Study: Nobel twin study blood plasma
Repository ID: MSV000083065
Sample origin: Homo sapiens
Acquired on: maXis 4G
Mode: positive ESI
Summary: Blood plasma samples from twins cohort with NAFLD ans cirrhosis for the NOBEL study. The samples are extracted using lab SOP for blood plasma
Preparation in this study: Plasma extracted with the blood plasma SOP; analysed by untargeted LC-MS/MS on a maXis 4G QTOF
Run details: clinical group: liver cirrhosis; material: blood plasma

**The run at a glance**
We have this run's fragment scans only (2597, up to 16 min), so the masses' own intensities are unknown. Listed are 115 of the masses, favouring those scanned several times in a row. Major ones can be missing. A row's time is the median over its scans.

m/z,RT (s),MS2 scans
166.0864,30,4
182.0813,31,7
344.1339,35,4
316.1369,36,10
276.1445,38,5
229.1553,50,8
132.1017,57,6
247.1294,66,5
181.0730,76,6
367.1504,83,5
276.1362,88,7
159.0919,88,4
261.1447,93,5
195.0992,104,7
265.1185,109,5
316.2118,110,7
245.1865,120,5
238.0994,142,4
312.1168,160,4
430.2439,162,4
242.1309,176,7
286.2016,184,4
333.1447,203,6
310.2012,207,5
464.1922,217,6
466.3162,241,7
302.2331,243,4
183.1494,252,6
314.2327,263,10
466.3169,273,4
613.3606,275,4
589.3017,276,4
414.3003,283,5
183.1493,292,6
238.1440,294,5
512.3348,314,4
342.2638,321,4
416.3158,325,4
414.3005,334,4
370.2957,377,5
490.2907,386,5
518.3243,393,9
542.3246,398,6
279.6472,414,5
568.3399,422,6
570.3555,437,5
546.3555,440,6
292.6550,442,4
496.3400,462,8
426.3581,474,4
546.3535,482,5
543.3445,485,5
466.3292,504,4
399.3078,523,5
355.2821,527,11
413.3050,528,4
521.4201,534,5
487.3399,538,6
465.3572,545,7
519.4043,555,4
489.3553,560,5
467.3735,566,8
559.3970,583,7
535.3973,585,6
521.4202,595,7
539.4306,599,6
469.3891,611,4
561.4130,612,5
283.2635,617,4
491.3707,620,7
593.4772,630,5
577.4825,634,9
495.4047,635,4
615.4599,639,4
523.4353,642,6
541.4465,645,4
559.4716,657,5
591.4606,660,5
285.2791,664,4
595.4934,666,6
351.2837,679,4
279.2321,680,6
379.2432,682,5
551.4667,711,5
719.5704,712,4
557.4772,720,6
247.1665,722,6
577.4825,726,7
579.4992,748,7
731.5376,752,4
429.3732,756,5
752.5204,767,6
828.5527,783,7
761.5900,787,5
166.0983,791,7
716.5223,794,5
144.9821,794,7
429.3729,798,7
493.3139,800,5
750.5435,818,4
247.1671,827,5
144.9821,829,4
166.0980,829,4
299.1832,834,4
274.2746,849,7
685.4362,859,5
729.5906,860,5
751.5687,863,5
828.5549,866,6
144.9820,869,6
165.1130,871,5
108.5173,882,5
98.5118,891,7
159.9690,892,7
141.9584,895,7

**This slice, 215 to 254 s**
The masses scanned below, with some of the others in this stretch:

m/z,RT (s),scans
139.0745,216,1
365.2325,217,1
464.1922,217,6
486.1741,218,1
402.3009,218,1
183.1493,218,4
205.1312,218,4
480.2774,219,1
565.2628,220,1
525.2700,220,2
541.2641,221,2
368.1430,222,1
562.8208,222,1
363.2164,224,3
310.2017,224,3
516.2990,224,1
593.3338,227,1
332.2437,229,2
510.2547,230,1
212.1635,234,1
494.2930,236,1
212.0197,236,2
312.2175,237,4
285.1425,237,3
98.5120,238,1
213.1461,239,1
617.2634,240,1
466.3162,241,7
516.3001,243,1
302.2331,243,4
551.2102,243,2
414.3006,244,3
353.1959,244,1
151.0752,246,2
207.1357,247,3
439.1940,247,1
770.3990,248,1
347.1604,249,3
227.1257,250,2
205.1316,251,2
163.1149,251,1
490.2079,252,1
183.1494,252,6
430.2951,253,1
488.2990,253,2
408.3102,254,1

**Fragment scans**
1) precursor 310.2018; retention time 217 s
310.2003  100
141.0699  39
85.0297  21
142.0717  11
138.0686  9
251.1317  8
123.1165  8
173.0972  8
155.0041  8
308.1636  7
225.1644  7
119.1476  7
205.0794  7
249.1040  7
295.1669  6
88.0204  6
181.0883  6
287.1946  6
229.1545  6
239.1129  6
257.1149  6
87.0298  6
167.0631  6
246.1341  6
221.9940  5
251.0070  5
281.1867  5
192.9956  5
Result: The ion is C17H28NO4+. This scan alone may not settle the call.

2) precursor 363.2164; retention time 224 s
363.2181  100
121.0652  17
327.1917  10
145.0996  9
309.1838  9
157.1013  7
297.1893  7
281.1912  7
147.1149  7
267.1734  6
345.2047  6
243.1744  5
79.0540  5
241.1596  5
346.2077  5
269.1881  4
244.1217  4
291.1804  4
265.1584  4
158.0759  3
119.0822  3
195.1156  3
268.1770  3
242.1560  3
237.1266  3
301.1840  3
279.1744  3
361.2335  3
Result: [M+H]+ of C21H30O5; a weak lead is Hydrocortisone, CC12CCC(=O)C=C1CCC1C2C(O)CC2(C)C1CCC2(O)C(=O)CO or something close to it.

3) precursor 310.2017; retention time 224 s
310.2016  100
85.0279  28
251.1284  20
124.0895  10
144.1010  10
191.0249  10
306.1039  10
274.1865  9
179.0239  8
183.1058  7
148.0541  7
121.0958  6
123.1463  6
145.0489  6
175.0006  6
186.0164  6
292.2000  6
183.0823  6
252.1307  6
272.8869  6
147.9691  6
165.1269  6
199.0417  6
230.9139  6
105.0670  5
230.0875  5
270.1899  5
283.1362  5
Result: [M+H]+ of CAR 10:3, C17H27NO4 (rule-based lipid annotation).
Assigned peaks:
- 85.0279 C4H5O2+
- 144.1010 C7H14NO2+ (loss of C10H14O2)
- 145.0489 C6H9O4+ (loss of C11H19N)
- 165.1269 C11H17O+ (loss of C6H11NO3)
- 310.2016 C17H28NO4+ precursor

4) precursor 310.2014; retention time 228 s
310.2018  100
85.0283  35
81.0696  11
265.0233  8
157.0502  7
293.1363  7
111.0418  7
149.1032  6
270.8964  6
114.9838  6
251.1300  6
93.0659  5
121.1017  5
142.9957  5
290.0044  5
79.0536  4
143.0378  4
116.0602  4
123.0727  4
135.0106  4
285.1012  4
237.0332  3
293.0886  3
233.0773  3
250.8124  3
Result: The ion is C17H28NO4+.

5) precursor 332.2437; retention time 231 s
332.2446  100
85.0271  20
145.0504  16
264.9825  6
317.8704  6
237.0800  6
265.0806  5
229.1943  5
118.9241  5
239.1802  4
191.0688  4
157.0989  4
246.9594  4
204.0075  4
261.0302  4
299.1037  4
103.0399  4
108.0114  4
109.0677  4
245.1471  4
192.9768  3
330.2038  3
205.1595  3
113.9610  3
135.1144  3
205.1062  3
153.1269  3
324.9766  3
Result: Low-mass fragments fit 153.1269 C10H17O+, 145.0504 C7H5N4+.

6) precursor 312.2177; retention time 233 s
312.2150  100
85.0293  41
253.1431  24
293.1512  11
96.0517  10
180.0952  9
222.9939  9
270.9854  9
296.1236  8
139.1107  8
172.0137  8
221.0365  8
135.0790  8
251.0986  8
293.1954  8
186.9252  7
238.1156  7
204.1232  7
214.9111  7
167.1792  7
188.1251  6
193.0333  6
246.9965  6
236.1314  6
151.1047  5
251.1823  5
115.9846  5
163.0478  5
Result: The ion is C17H30NO4+. This scan alone may not settle the call.

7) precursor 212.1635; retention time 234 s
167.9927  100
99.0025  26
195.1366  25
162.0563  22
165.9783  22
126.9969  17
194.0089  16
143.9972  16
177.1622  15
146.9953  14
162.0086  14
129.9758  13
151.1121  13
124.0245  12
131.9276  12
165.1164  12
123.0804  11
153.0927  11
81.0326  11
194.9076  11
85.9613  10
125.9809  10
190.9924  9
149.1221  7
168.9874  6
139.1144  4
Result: Losses from the precursor: NH3 to 195.1366. Low-mass fragments fit 123.0804 C8H11O+.

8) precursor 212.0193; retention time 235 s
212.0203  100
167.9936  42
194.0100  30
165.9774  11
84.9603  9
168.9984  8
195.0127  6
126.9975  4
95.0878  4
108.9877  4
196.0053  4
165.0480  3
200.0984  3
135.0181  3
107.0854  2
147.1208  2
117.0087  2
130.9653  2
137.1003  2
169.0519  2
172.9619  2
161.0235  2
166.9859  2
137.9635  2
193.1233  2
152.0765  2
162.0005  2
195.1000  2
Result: The ion is C9H10NOS2+. This scan alone may not settle the call.

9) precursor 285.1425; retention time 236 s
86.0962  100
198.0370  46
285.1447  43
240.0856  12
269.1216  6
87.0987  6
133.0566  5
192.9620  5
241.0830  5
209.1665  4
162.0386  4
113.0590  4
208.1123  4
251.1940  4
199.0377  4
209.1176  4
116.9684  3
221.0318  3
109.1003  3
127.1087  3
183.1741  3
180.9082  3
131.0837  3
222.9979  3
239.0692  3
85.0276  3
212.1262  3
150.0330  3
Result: [M+H]+ of C17H20N2S; best candidate, uncertain: Promethazine, CC(CN1c2ccccc2Sc2ccccc21)N(C)C. (p = 0.52). Class: Benzothiazines. This scan alone may not settle the call.
Assigned peaks:
- 86.0962 C5H12N+ (loss of C12H9NS)
- 198.0370 C12H8NS+ (loss of C5H13N)
- 285.1447 C17H21N2S+ precursor
Candidates for C17H20N2S [M+H]+, with the chance of each:
- Promethazine, CC(CN1c2ccccc2Sc2ccccc21)N(C)C: 0.52
- promazine, CN(C)CCCN1c2ccccc2Sc2ccccc21: 0.05
- not listed: 0.43

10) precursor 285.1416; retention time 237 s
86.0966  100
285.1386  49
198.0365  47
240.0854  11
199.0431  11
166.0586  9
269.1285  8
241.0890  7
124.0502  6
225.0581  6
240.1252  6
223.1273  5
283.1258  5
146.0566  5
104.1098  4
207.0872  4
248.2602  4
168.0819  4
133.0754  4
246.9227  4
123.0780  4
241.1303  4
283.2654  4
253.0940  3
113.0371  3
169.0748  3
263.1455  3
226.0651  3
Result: [M+H]+ of C17H20N2S; best candidate, uncertain: Promethazine, CC(CN1c2ccccc2Sc2ccccc21)N(C)C. (p = 0.56).
Assigned peaks:
- 86.0966 C5H12N+ (loss of C12H9NS)
- 198.0365 C12H8NS+ (loss of C5H13N)
- 285.1386 C17H21N2S+ precursor
Candidates for C17H20N2S [M+H]+, with the chance of each:
- Promethazine, CC(CN1c2ccccc2Sc2ccccc21)N(C)C: 0.56
- promazine, CN(C)CCCN1c2ccccc2Sc2ccccc21: 0.05
- not listed: 0.39

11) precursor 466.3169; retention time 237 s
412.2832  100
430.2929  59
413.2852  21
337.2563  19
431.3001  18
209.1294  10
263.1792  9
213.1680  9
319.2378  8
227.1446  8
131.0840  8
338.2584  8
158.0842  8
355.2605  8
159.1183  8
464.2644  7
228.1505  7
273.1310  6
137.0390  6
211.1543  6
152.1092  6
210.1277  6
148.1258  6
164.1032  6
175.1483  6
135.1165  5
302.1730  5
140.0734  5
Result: The ion is C26H44NO6+. This scan alone may not settle the call.

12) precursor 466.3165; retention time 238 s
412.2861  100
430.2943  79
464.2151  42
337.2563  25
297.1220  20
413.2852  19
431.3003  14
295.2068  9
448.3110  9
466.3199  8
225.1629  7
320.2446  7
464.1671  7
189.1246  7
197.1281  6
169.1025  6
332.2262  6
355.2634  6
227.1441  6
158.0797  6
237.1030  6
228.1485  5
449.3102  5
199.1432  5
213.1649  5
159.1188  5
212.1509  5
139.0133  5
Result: The ion is C26H44NO6+. This scan alone may not settle the call.

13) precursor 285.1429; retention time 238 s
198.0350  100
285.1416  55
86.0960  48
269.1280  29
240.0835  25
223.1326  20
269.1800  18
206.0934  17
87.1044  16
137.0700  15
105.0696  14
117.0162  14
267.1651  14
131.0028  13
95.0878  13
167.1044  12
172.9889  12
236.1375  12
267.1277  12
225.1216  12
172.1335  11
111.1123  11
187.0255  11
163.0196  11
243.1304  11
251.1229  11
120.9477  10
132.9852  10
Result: The ion is C17H21N2S+. This scan alone may not settle the call. Some main peaks are unassigned, so the spectrum may be mixed.

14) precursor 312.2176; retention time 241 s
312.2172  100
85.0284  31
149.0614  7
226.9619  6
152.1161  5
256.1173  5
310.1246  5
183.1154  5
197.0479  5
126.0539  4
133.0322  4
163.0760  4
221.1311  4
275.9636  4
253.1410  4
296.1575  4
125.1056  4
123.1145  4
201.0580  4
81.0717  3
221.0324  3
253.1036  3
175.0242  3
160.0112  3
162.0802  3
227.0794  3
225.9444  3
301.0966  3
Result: The ion is C17H30NO4+. This scan alone may not settle the call.

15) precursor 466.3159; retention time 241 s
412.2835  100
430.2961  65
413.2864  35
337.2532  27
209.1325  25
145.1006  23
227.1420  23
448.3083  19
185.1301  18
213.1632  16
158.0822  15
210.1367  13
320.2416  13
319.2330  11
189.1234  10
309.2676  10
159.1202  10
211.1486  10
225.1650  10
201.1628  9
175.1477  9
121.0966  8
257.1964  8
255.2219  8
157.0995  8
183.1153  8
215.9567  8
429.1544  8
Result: Likely glycocholic acid, CC(CCC(=O)NCC(=O)O)C1CCC2C3C(O)CC4CC(O)CCC4(C)C3CC(O)C12C or a close isomer (C26H43NO6, [M+H]+).

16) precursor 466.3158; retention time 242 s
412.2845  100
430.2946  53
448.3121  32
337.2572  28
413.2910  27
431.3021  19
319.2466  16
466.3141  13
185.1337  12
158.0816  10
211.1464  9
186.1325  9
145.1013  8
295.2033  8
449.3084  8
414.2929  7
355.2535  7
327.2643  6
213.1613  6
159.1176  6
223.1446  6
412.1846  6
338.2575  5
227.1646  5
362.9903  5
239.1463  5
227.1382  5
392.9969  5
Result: glycocholic acid, CC(CCC(=O)NCC(=O)O)C1CCC2C3C(O)CC4CC(O)CCC4(C)C3CC(O)C12C or a close isomer (C26H43NO6, [M+H]+). (p = 0.95). Class: Steroids and steroid derivatives.
Assigned peaks:
- 145.1013 C11H13+
- 158.0816 C7H12NO3+
- 159.1176 C12H15+
- 227.1646 C13H23O3+
- 319.2466 C17H35O5+ (loss of C9H9NO)
- 337.2572 C17H37O6+ (loss of C9H7N)
- 412.2845 C26H38NO3+ (loss of 3 H2O)
- 413.2910 C26H39NO3+•
- 430.2946 C26H40NO4+ (loss of 2 H2O)
- 431.3021 C26H41NO4+•
- 466.3141 C26H44NO6+ precursor
Candidates for C26H43NO6 [M+H]+, with the chance of each:
- glycocholic acid, CC(CCC(=O)NCC(=O)O)C1CCC2C3C(O)CC4CC(O)CCC4(C)C3CC(O)C12C: 0.34
- CC(CCC(=O)NCC(=O)O)C1CCC2C3(O)CCC4CC(O)CCC4(C)C3CC(O)C12C: 0.04
- not listed: 0.62

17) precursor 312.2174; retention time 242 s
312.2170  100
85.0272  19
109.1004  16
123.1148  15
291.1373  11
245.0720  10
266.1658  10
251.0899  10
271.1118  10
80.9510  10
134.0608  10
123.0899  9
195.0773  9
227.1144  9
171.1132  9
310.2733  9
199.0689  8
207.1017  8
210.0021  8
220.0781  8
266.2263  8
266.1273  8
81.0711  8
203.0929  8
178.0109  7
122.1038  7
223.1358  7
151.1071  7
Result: The ion is C17H30NO4+. This scan alone may not settle the call.

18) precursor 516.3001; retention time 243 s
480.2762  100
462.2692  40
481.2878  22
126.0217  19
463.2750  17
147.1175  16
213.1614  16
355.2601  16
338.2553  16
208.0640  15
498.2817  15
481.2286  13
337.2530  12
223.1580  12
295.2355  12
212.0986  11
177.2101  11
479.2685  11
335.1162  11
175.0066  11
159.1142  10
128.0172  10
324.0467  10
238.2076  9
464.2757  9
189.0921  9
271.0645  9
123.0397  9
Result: The ion is C26H46NO7S+. (p = 0.97). Class: Steroids and steroid derivatives.
Assigned peaks:
- 126.0217 C2H8NO3S+
- 128.0172 C5H6NOS+
- 147.1175 C11H15+
- 175.0066 C6H7O4S+
- 208.0640 C7H14NO4S+
- 335.1162 C14H23O7S+ (loss of C12H23N)
- 337.2530 C24H33O+
- 479.2685 C26H41NO5S+•
- 480.2762 C26H42NO5S+ (loss of 2 H2O)

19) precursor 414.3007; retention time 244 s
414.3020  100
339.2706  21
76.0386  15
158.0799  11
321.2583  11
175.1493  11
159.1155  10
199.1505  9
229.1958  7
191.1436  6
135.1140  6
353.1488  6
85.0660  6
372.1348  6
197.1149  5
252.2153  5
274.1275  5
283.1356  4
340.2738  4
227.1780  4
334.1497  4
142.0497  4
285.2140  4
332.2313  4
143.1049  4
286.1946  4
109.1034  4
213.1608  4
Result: Ion formula probably C26H40NO3+.

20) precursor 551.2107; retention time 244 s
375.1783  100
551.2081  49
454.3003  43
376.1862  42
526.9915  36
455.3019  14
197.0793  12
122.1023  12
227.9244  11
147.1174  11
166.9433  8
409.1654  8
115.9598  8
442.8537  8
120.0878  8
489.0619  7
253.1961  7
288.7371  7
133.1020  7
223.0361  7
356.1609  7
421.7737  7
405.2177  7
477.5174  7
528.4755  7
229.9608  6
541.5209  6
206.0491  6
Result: Ion formula probably C25H36NaO12+. (p = 0.78).
Assigned peaks:
- 147.1174 C11H15+
- 223.0361 C12H8NaO3+
- 375.1783 C19H28NaO6+ (loss of C6H8O6)
- 551.2081 C25H36NaO12+ precursor

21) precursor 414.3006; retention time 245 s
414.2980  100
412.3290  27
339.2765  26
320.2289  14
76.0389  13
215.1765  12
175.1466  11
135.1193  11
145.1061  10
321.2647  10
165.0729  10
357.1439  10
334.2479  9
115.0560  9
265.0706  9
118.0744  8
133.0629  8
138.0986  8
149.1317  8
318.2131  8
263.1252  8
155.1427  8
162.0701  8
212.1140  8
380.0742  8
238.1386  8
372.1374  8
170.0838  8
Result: Ion formula probably C26H40NO3+.

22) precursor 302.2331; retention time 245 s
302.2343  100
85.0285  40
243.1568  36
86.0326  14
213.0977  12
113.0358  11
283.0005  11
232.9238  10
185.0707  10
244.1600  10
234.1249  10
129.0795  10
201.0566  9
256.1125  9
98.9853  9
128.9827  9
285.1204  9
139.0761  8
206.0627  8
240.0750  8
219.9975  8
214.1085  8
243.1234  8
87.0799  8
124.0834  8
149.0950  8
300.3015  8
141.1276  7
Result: Low-mass fragments fit 141.1276 C9H17O+, 87.0799 C5H11O+, 85.0285 C4H5O2+.

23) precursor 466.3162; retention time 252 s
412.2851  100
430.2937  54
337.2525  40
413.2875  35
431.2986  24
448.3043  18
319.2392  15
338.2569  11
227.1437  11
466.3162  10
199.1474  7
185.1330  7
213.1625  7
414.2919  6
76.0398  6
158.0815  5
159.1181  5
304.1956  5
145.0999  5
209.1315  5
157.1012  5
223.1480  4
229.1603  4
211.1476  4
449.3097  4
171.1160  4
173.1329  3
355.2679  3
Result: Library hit: glycocholic acid; C26H43NO6; [M+H]+; CC(CCC(=O)NCC(=O)O)C1CCC2C3C(O)CC4CC(O)CCC4(C)C3CC(O)C12C. Compound class: Steroids and steroid derivatives.
Assigned peaks:
- 157.1012 C12H13+
- 158.0815 C7H12NO3+ from *C(C)CCC(=O)NCC(=O)O
- 171.1160 C13H15+
- 173.1329 C13H17+
- 185.1330 C14H17+
- 199.1474 C15H19+
- 209.1315 C16H17+
- 211.1476 C16H19+
- 213.1625 C16H21+
- 223.1480 C17H19+
- 337.2525 C24H33O+
- 412.2851 C26H38NO3+ (loss of 3 H2O)
- 430.2937 C26H40NO4+ (loss of 2 H2O)
- 448.3043 C26H42NO5+ (loss of H2O)
- 466.3162 C26H44NO6+ precursor

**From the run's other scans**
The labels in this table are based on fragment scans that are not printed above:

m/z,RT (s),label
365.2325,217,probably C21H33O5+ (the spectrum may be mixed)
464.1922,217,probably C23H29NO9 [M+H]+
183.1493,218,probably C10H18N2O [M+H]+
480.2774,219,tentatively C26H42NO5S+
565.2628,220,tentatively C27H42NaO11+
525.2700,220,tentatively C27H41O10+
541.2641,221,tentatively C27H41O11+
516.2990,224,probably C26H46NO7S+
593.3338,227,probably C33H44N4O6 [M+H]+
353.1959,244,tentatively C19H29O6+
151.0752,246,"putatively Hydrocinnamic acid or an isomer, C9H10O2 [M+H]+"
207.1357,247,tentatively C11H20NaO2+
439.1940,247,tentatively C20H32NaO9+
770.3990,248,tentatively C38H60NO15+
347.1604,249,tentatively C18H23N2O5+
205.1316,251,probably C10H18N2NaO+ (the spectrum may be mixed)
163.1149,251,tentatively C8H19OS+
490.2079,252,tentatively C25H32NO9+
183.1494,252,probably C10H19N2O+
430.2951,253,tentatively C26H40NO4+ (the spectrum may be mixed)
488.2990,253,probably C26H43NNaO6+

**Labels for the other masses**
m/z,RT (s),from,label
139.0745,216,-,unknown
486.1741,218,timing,probably [M+Na]+ of the molecule that gives 464.1922 (C23H29NO9)
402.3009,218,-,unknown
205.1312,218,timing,probably [M+Na]+ of the molecule that gives 183.1493 (C10H18N2O)
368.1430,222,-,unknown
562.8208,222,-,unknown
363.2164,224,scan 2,"tentatively Hydrocortisone or an isomer, C21H30O5 [M+H]+"
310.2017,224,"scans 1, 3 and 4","CAR 10:3, C17H27NO4 [M+H]+"
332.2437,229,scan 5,unknown
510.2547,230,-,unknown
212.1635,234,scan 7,unknown
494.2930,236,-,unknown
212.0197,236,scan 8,probably C9H10NOS2+
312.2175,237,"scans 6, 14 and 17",probably C17H30NO4+
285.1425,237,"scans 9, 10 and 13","tentatively Promethazine, C17H20N2S [M+H]+"
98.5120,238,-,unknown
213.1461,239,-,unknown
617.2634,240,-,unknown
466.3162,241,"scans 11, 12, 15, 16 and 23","likely glycocholic acid or an isomer, C26H43NO6 [M+H]+"
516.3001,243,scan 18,C26H46NO7S+
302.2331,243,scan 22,unknown
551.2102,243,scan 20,tentatively C25H36NaO12+
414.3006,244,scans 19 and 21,tentatively C26H40NO3+
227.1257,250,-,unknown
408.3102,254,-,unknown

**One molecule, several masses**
- At 217 s, 2 masses probably come from one molecule, C23H29NO9: 464.1922 [M+H]+ and 486.1741 [M+Na]+.
- At 218 s, 2 masses probably come from one molecule, C10H18N2O: 183.1493 [M+H]+ and 205.1312 [M+Na]+.